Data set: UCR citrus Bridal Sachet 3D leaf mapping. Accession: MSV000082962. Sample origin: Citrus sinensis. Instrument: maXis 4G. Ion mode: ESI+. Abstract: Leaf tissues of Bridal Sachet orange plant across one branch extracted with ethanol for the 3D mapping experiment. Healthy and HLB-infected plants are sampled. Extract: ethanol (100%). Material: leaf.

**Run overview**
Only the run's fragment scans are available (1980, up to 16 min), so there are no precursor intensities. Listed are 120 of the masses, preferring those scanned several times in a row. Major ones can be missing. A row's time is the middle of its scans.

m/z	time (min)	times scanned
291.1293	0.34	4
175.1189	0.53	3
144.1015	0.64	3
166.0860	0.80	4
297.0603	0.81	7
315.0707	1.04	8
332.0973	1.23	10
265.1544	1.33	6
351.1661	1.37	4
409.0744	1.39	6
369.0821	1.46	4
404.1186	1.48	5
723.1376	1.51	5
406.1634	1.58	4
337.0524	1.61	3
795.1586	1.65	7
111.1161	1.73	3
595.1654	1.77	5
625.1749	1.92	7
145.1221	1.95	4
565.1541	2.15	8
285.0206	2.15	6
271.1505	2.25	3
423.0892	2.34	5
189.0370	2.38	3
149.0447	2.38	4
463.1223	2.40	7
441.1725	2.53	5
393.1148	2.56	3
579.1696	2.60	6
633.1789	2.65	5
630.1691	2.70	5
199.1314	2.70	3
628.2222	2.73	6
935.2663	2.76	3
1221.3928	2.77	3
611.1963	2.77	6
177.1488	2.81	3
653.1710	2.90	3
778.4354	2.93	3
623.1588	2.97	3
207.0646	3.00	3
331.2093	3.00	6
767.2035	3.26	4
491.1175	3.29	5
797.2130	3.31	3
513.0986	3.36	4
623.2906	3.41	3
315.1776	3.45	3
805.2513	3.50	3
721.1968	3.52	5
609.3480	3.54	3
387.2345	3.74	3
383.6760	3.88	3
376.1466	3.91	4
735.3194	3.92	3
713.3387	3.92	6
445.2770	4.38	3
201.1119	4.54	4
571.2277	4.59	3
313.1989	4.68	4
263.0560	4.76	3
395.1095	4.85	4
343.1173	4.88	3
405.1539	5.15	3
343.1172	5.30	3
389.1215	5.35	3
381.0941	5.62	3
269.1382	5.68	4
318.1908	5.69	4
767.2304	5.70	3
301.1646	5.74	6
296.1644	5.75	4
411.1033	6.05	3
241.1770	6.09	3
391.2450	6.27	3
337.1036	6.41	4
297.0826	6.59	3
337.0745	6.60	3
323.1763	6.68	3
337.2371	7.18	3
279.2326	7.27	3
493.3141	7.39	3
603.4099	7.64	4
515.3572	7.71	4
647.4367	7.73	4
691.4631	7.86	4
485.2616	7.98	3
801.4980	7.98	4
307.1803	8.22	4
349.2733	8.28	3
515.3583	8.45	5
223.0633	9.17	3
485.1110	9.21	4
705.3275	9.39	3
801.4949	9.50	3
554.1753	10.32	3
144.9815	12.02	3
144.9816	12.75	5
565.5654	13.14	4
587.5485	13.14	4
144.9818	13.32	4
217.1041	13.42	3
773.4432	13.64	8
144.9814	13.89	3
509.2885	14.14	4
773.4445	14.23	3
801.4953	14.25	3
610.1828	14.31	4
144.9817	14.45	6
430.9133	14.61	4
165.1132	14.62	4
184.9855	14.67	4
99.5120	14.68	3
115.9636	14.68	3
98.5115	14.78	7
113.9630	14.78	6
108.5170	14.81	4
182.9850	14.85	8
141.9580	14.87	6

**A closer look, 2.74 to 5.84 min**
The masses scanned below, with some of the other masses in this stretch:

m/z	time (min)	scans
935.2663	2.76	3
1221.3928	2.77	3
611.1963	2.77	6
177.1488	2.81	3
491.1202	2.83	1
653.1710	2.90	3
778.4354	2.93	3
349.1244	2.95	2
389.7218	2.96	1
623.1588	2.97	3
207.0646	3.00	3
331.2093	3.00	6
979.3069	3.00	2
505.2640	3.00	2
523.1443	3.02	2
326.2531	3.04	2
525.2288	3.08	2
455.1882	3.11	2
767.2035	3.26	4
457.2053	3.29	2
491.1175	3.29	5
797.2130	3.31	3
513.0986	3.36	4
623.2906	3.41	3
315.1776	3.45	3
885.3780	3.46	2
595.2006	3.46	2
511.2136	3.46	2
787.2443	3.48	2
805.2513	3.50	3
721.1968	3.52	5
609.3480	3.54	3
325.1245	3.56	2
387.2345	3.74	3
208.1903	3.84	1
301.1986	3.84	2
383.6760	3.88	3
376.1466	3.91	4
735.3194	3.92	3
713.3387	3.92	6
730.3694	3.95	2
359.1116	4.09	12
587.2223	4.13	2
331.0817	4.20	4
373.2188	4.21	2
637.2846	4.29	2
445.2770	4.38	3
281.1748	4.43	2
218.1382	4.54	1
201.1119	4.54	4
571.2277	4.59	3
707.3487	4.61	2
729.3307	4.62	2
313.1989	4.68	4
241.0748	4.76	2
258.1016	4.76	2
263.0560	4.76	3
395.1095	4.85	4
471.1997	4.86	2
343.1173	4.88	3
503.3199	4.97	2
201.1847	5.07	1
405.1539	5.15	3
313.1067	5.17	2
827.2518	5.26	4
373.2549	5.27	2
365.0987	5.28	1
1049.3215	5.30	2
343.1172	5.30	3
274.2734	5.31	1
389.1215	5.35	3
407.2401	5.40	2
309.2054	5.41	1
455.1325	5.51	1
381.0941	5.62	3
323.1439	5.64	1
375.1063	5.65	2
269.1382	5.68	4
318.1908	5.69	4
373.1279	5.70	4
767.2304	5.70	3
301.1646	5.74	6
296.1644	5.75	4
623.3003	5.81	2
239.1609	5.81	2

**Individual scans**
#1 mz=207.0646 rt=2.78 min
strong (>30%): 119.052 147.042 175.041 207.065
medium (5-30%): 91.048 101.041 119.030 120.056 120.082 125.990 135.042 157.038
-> Composition C11H11O4+; not identified further. This scan alone may not settle the call.

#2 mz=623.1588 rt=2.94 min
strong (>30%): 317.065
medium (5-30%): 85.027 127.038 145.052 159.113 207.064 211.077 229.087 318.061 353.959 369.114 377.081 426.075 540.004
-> C28H31O16+; most likely C28H30O16 as [M+H]+. No structure assigned.
Assigned peaks: 369.114 C17H21O9+ | 317.065 C16H13O7+ | 229.087 C14H13O3+ | 207.064 C11H11O4+ | 127.038 C6H7O3+ | 85.027 C4H5O2+

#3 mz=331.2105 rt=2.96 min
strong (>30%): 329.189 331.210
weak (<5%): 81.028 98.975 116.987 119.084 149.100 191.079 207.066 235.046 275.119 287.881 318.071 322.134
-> Best ion formula, uncertain: C15H32NaO6+. Another ion of the same compound would help confirm this.

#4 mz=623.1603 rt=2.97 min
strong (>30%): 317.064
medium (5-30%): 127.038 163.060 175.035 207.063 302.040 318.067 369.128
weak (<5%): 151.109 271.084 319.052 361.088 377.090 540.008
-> [M+H]+ of C28H30O16; a weak lead is COc1cc(-c2oc3cc(O)cc(O)c3c(=O)c2OC2OC(COC(=O)CC(C)(O)CC(=O)O)C(O)C(O)C2O)ccc1O or something close to it.
Assigned peaks: 361.088 C18H17O8+ | 317.064 C16H13O7+ | 207.063 C11H11O4+ | 163.060 C6H11O5+ | 127.038 C6H7O3+
Possible structures for C28H30O16 [M+H]+ (probability): COc1cc(-c2oc3cc(O)cc(O)c3c(=O)c2OC2OC(COC(=O)CC(C)(O)CC(=O)O)C(O)C(O)C2O)ccc1O, p=0.23 | something else, p=0.77

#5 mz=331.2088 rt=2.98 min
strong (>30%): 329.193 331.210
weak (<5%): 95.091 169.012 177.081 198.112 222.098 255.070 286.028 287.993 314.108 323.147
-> Best ion formula, uncertain: C15H32NaO6+. Another ion of the same compound would help confirm this.

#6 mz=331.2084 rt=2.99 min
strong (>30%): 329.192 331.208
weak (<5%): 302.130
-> Best ion formula, uncertain: C15H32NaO6+. Another ion of the same compound would help confirm this.

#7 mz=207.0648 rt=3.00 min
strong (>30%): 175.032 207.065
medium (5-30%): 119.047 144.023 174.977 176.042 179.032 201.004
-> Composition C11H11O4+; not identified further. This scan alone may not settle the call.

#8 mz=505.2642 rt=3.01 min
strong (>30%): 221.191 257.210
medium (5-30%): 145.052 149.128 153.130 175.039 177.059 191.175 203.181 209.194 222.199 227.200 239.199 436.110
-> Best ion formula, uncertain: C24H41O11+.
Assigned peaks: 257.210 C15H29O3+ | 239.199 C15H27O2+ | 227.200 C14H27O2+ | 221.191 C15H25O+ | 175.039 C10H7O3+

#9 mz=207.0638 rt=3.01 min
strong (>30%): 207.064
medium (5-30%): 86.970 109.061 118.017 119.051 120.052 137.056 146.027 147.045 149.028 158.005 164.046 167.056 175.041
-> Composition C11H11O4+; not identified further. May be an in-source fragment.

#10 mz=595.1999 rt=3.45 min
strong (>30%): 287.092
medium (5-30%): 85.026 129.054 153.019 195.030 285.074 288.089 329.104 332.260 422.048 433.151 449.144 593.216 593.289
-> Composition C28H35O14+; not identified further.
Assigned peaks: 449.144 C22H25O10+ loss of C6H10O4 | 287.092 C16H15O5+ | 285.074 C16H13O5+ | 195.030 C9H7O5+ | 153.019 C7H5O4+ | 129.054 C6H9O3+

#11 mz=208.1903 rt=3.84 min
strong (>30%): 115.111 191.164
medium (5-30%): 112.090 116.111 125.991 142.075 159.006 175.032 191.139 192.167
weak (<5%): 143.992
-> C10H26NO3+; most likely C10H22O3 as [M+NH4]+. No structure assigned. This scan alone may not settle the call.
Assigned peaks: 191.164 C10H23O3+ loss of NH3 | 115.111 C7H15O+
Possible structures for C10H22O3 [M+NH4]+ (probability): 1-(1-butoxypropan-2-yloxy)propan-2-ol, CCCCOCC(C)OCC(C)O, p=0.12 | something else, p=0.88

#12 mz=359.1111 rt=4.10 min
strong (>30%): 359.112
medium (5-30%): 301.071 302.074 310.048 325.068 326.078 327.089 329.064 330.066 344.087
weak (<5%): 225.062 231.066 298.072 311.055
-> C19H19O7+; most likely C19H18O7 as [M+H]+. No structure assigned. Likely class: Flavonoids.
Assigned peaks: 359.112 C19H19O7+ precursor | 329.064 C17H13O7+ loss of C2H6 | 325.068 C18H13O6+ | 311.055 C17H11O6+ | 301.071 C16H13O6+ loss of C3H6O | 231.066 C13H11O4+ loss of C6H8O3

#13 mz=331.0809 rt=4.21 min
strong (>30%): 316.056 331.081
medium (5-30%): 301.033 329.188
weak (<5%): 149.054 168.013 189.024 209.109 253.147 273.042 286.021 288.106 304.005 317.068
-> Composition C17H15O7+; not identified further.
Assigned peaks: 331.081 C17H15O7+ precursor | 301.033 C15H9O7+ loss of C2H6

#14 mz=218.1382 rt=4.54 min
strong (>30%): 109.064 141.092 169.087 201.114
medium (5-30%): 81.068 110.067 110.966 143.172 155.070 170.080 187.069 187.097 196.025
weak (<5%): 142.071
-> Composition C10H20NO4+; not identified further. Another ion of the same compound would help confirm this.
Assigned peaks: 187.097 C9H15O4+ loss of CH5N | 170.080 C8H12NO3+ | 169.087 C9H13O3+ | 155.070 C8H11O3+ | 109.064 C7H9O+

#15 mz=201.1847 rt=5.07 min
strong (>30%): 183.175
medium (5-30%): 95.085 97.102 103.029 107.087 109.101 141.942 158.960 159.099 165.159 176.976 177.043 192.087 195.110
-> Composition C12H25O2+; not identified further.
Assigned peaks: 183.175 C12H23O+ loss of H2O | 109.101 C8H13+ | 107.087 C8H11+ | 97.102 C7H13+ loss of C5H12O2 | 95.085 C7H11+

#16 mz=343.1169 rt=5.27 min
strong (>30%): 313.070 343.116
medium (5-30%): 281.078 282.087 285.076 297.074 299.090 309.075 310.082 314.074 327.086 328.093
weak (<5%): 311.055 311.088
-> Scutellarein tetramethyl ether, C19H18O6, [M+H]+, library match (level 2). SMILES COc1ccc(-c2cc(=O)c3c(OC)c(OC)c(OC)cc3o2)cc1 A positional isomer or stereoisomer could give the same spectrum.
Assigned peaks: 343.116 C19H19O6+ precursor | 327.086 C18H15O6+ loss of CH4 | 313.070 C17H13O6+ loss of C2H6 | 311.088 C18H15O5+ loss of CH4O | 309.075 C18H13O5+ | 299.090 C17H15O5+ loss of C2H4O | 297.074 C17H13O5+ loss of C2H6O | 285.076 C16H13O5+ loss of C3H6O | 281.078 C17H13O4+ loss of C2H6O2

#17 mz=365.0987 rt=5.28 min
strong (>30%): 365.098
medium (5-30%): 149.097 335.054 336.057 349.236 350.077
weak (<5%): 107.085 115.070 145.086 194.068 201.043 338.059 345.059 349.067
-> Appears at about the same time as scan 16, and together they fit one molecule, C19H18O6, as [M+H]+ there and [M+Na]+ here. So this ion is probably C19H18NaO6+.
Assigned peaks: 365.098 C19H18NaO6+ precursor | 349.067 C18H14NaO6+ loss of CH4 | 335.054 C17H12NaO6+ loss of C2H6 | 145.086 C7H13O3+ | 107.085 C8H11+

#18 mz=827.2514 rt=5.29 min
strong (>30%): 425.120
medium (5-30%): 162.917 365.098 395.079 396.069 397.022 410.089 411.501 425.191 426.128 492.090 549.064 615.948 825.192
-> [2M+Na]+ of C21H22O8; a weak lead is Nobiletin, COc1ccc(-c2cc(=O)c3c(OC)c(OC)c(OC)c(OC)c3o2)cc1OC or something close to it. Another ion of the same compound would help confirm this.

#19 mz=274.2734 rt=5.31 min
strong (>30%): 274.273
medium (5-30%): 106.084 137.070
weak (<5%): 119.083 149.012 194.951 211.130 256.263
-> Best ion formula, uncertain: C16H36NO2+.

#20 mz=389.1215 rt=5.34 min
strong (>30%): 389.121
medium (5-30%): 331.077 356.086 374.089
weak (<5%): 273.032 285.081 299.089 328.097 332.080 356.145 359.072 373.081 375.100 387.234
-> [M+H]+ of C20H20O8; probably Artemetin, COc1ccc(-c2oc3cc(OC)c(OC)c(O)c3c(=O)c2OC)cc1OC or a near isomer.

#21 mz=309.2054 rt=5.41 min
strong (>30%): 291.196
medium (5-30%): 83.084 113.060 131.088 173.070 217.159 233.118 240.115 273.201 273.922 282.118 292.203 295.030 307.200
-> Best ion formula, uncertain: C18H29O4+.
Assigned peaks: 291.196 C18H27O3+ loss of H2O | 217.159 C15H21O+ loss of C3H8O3 | 113.060 C6H9O2+ loss of C12H20O2 | 83.084 C6H11+
Possible structures for C18H28O4 [M+H]+ (probability): C=CCC1OC2OC3(C)CCC4C(C)CCC(C1C)C24OO3, p=0.20 | something else, p=0.80

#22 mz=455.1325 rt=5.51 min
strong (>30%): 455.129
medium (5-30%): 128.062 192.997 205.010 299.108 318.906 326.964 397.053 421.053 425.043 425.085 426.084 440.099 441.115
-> Composition C22H24NaO9+; not identified further. This scan alone may not settle the call.
Assigned peaks: 455.129 C22H24NaO9+ precursor | 441.115 C21H22NaO9+ loss of CH2 | 425.085 C20H18NaO9+ loss of C2H6 | 397.053 C18H14NaO9+ loss of C4H10

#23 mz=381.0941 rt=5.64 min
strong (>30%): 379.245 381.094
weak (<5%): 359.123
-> Best ion formula, uncertain: C19H18NaO7+. This scan alone may not settle the call.

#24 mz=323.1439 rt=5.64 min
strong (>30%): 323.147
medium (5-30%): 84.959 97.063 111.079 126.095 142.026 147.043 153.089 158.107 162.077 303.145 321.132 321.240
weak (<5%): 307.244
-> Composition C15H24NaO6+; not identified further. Another ion of the same compound would help confirm this.

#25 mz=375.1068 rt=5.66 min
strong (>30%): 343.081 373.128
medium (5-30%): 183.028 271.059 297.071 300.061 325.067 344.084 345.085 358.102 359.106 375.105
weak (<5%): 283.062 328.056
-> C19H19O8+; most likely C19H18O8 as [M+H]+. No structure assigned.
Assigned peaks: 375.105 C19H19O8+ precursor | 343.081 C18H15O7+ loss of CH4O | 325.067 C18H13O6+ | 283.062 C16H11O5+ loss of C3H8O3 | 271.059 C15H11O5+ loss of C4H8O3 | 183.028 C8H7O5+ loss of C11H12O3

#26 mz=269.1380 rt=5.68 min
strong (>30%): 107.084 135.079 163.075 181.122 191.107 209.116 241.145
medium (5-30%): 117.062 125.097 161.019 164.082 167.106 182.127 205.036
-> Composition C14H21O5+; not identified further.
Assigned peaks: 209.116 C12H17O3+ loss of C2H4O2 | 191.107 C12H15O2+ loss of C2H6O3 | 181.122 C11H17O2+ loss of C3H4O3 | 167.106 C10H15O2+ loss of C4H6O3 | 163.075 C10H11O2+ loss of C4H10O3 | 135.079 C9H11O+ loss of C5H10O4 | 125.097 C8H13O+ loss of C6H8O4 | 107.084 C8H11+ loss of C6H10O5

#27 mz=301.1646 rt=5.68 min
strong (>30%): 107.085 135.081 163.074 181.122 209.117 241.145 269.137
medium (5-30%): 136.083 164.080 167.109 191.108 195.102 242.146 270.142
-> C15H25O6+; most likely C15H24O6 as [M+H]+. No structure assigned.
Assigned peaks: 269.137 C14H21O5+ loss of CH4O | 209.117 C12H17O3+ loss of C3H8O3 | 195.102 C11H15O3+ loss of C4H10O3 | 191.108 C12H15O2+ | 181.122 C11H17O2+ loss of C4H8O4 | 163.074 C10H11O2+ | 135.081 C9H11O+ loss of C6H14O5 | 107.085 C8H11+ loss of C7H14O6

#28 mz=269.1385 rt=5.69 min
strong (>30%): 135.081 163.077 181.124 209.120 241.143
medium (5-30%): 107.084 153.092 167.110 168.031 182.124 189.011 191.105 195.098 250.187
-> Composition C14H21O5+; not identified further. This scan alone may not settle the call.

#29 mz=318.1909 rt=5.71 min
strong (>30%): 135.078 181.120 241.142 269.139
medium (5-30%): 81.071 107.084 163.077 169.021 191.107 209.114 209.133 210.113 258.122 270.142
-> Elutes with scan 27, and the two masses fit one molecule, C15H24O6, as [M+H]+ there and [M+NH4]+ here. That would make the ion C15H28NO6+.
Assigned peaks: 269.139 C14H21O5+ | 241.142 C13H21O4+ loss of C2H7NO2 | 191.107 C12H15O2+ | 181.120 C11H17O2+ loss of C4H11NO4 | 107.084 C8H11+ | 81.071 C6H9+

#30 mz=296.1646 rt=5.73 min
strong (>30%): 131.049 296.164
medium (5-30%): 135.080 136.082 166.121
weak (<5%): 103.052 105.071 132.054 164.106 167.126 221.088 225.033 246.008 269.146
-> [M+H]+ of C19H21NO2; best candidate, uncertain: Herclavine, COc1ccc(CCN(C)C(=O)C=Cc2ccccc2)cc1. This scan alone may not settle the call.
Assigned peaks: 296.164 C19H22NO2+ precursor | 166.121 C10H16NO+ loss of C9H6O | 164.106 C10H14NO+ loss of C9H8O | 135.080 C9H11O+ loss of C10H11NO | 131.049 C9H7O+ loss of C10H15NO | 105.071 C8H9+ loss of C11H13NO2
Possible structures for C19H21NO2 [M+H]+ (probability): Herclavine, COc1ccc(CCN(C)C(=O)C=Cc2ccccc2)cc1, p=0.50 | CC(NC(=O)C=Cc1ccccc1)=C1C(=O)CC2C1C2(C)C, p=0.05 | something else, p=0.45

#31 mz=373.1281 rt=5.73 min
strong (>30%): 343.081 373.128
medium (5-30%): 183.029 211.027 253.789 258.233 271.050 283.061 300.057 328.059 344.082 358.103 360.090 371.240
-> [M+H]+ of C20H20O7; a weak lead is Tangeritin, COc1ccc(-c2cc(=O)c3c(OC)c(OC)c(OC)c(OC)c3o2)cc1 or something close to it. Likely class: Flavonoids.
Assigned peaks: 373.128 C20H21O7+ precursor | 343.081 C18H15O7+ loss of C2H6 | 283.061 C16H11O5+ loss of C4H10O2 | 183.029 C8H7O5+ loss of C12H14O2
Possible structures for C20H20O7 [M+H]+ (probability): Tangeritin, COc1ccc(-c2cc(=O)c3c(OC)c(OC)c(OC)c(OC)c3o2)cc1, p=0.21 | Sinensetin, COc1ccc(-c2cc(=O)c3c(OC)c(OC)c(OC)cc3o2)cc1OC, p=0.04 | 3,5,6,7,8-Pentamethoxyflavone, COc1c(OC)c(OC)c2c(=O)c(OC)c(-c3ccccc3)oc2c1OC, p=0.03 | something else, p=0.72

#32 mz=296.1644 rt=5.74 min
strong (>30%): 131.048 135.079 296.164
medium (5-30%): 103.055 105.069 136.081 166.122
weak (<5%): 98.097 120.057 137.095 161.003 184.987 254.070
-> [M+H]+ of C19H21NO2, probably Herclavine, COc1ccc(CCN(C)C(=O)C=Cc2ccccc2)cc1.
Assigned peaks: 296.164 C19H22NO2+ precursor | 166.122 C10H16NO+ loss of C9H6O | 135.079 C9H11O+ loss of C10H11NO | 131.048 C9H7O+ loss of C10H15NO | 105.069 C8H9+ loss of C11H13NO2 | 103.055 C8H7+ loss of C11H15NO2
Possible structures for C19H21NO2 [M+H]+ (probability): Herclavine, COc1ccc(CCN(C)C(=O)C=Cc2ccccc2)cc1, p=0.76 | something else, p=0.24

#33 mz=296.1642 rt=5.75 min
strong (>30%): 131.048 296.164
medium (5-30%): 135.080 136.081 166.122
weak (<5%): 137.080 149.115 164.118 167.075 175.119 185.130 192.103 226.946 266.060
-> [M+H]+ of C19H21NO2; best candidate, uncertain: Herclavine, COc1ccc(CCN(C)C(=O)C=Cc2ccccc2)cc1. This scan alone may not settle the call.
Assigned peaks: 296.164 C19H22NO2+ precursor | 192.103 C11H14NO2+ loss of C8H8 | 166.122 C10H16NO+ loss of C9H6O | 135.080 C9H11O+ loss of C10H11NO | 131.048 C9H7O+ loss of C10H15NO
Possible structures for C19H21NO2 [M+H]+ (probability): Herclavine, COc1ccc(CCN(C)C(=O)C=Cc2ccccc2)cc1, p=0.50 | CC(NC(=O)C=Cc1ccccc1)=C1C(=O)CC2C1C2(C)C, p=0.05 | something else, p=0.45

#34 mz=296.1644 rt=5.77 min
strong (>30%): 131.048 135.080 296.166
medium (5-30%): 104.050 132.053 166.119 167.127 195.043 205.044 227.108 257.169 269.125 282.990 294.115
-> [M+H]+ of C19H21NO2; best candidate, uncertain: Herclavine, COc1ccc(CCN(C)C(=O)C=Cc2ccccc2)cc1. This scan alone may not settle the call.
Assigned peaks: 296.166 C19H22NO2+ precursor | 195.043 C13H7O2+ loss of C6H15N | 135.080 C9H11O+ loss of C10H11NO | 131.048 C9H7O+ loss of C10H15NO | 104.050 C7H6N+ loss of C12H16O2
Possible structures for C19H21NO2 [M+H]+ (probability): Herclavine, COc1ccc(CCN(C)C(=O)C=Cc2ccccc2)cc1, p=0.50 | CC(NC(=O)C=Cc1ccccc1)=C1C(=O)CC2C1C2(C)C, p=0.05 | something else, p=0.45

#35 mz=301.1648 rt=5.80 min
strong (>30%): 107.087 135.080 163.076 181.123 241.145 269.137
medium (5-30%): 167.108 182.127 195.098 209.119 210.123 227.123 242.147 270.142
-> Composition C15H25O6+; not identified further. Another ion of the same compound would help confirm this.
Assigned peaks: 269.137 C14H21O5+ loss of CH4O | 181.123 C11H17O2+ loss of C4H8O4 | 163.076 C10H11O2+ | 135.080 C9H11O+ loss of C6H14O5 | 107.087 C8H11+ loss of C7H14O6

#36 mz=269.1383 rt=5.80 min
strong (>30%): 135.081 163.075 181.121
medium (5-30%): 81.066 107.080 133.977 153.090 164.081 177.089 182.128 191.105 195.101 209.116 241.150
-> Best ion formula, uncertain: C14H21O5+.
Assigned peaks: 209.116 C12H17O3+ loss of C2H4O2 | 195.101 C11H15O3+ loss of C3H6O2 | 191.105 C12H15O2+ loss of C2H6O3 | 181.121 C11H17O2+ loss of C3H4O3 | 177.089 C11H13O2+ loss of C3H8O3 | 163.075 C10H11O2+ loss of C4H10O3 | 153.090 C9H13O2+ loss of C5H8O3 | 135.081 C9H11O+ loss of C5H10O4

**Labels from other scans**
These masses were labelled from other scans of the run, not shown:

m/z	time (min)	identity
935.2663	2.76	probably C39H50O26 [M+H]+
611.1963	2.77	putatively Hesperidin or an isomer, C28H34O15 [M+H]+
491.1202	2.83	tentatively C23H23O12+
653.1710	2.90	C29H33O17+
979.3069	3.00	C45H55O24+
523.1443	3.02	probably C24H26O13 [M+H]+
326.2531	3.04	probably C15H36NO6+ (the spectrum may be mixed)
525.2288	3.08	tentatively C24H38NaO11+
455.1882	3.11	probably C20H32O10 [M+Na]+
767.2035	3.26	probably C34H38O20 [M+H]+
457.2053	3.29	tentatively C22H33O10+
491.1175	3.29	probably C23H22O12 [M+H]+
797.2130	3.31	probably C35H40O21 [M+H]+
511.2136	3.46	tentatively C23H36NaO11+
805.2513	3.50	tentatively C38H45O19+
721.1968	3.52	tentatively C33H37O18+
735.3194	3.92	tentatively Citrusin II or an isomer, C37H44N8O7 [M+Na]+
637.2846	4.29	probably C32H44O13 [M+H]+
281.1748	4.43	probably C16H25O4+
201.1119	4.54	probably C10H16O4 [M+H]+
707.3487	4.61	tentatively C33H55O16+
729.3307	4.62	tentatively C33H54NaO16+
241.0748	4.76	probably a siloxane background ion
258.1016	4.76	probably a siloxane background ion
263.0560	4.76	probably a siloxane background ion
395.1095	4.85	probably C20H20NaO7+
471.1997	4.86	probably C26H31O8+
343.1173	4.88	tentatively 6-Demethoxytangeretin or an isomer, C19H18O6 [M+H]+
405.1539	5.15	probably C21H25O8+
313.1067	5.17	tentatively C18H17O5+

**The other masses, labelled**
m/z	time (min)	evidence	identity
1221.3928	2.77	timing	probably [2M+H]+ of the molecule that gives 611.1963 (putatively Hesperidin or an isomer)
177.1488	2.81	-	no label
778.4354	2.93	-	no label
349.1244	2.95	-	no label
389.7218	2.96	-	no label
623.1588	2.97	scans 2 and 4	tentatively COc1cc(-c2oc3cc(O)cc(O)c3c(=O)c2OC2OC(COC(=O)CC(C)(O)CC(=O)O)C(O)C(O)C2O)ccc1O or an isomer, C28H30O16 [M+H]+
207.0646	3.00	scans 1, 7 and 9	probably C11H11O4+
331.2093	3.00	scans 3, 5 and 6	tentatively C15H32NaO6+
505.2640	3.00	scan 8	tentatively C24H41O11+
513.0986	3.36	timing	probably [M+Na]+ of the molecule that gives 491.1175 (C23H22O12)
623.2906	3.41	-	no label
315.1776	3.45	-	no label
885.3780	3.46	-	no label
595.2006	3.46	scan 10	C28H35O14+
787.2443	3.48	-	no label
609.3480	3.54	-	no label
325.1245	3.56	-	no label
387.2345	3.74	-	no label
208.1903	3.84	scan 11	probably C10H22O3 [M+NH4]+
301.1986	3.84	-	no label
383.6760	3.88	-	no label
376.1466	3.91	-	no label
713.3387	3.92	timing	probably [M+H]+ of the molecule that gives 735.3194 (tentatively Citrusin II or an isomer)
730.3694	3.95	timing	probably [M+NH4]+ of the molecule that gives 735.3194 (tentatively Citrusin II or an isomer)
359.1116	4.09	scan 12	probably C19H18O7 [M+H]+
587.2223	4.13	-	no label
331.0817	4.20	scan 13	C17H15O7+
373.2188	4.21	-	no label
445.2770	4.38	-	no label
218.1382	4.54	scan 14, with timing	probably [M+NH4]+ of the molecule that gives 201.1119 (C10H16O4)
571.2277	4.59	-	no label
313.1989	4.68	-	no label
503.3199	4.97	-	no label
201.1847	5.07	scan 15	C12H25O2+
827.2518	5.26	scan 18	tentatively Nobiletin or an isomer, C21H22O8 [2M+Na]+
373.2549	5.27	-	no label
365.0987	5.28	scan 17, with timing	probably [M+Na]+ of the molecule that gives 343.1172 (putatively Scutellarein tetramethyl ether)
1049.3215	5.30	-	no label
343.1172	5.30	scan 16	putatively Scutellarein tetramethyl ether, C19H18O6 [M+H]+
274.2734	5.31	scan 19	tentatively C16H36NO2+
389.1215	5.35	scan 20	likely Artemetin or an isomer, C20H20O8 [M+H]+
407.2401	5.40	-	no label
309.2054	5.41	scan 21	tentatively C18H29O4+
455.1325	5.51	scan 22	probably C22H24NaO9+
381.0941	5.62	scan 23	tentatively C19H18NaO7+
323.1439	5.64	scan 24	probably C15H24NaO6+
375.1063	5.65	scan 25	probably C19H18O8 [M+H]+
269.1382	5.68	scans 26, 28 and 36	C14H21O5+
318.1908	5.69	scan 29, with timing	probably [M+NH4]+ of the molecule that gives 301.1646 (C15H24O6)
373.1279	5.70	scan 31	tentatively Tangeritin or an isomer, C20H20O7 [M+H]+
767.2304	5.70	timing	probably [2M+Na]+ of the molecule that gives 373.1279 (tentatively Tangeritin or an isomer)
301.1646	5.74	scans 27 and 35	probably C15H24O6 [M+H]+
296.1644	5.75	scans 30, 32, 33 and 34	likely Herclavine, C19H21NO2 [M+H]+
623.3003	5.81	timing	probably [2M+Na]+ of the molecule that gives 301.1646 (C15H24O6)
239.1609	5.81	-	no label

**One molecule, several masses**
- At 2.77 min, 2 masses probably come from one molecule, putatively Hesperidin or an isomer (C28H34O15): 611.1963 [M+H]+ and 1221.3928 [2M+H]+.
- At 3.29 min, 2 masses probably come from one molecule, C23H22O12: 491.1175 [M+H]+ and 513.0986 [M+Na]+.
- At 3.92 min, 3 masses probably come from one molecule, tentatively Citrusin II or an isomer (C37H44N8O7): 735.3194 [M+Na]+, 713.3387 [M+H]+ and 730.3694 [M+NH4]+.
- At 4.54 min, 2 masses probably come from one molecule, C10H16O4: 201.1119 [M+H]+ and 218.1382 [M+NH4]+.
- At 5.30 min, 2 masses probably come from one molecule, putatively Scutellarein tetramethyl ether (C19H18O6): 343.1172 [M+H]+ and 365.0987 [M+Na]+.
- At 5.70 min, 2 masses probably come from one molecule, tentatively Tangeritin or an isomer (C20H20O7): 373.1279 [M+H]+ and 767.2304 [2M+Na]+.
- At 5.74 min, 3 masses probably come from one molecule, C15H24O6: 301.1646 [M+H]+, 318.1908 [M+NH4]+ and 623.3003 [2M+Na]+.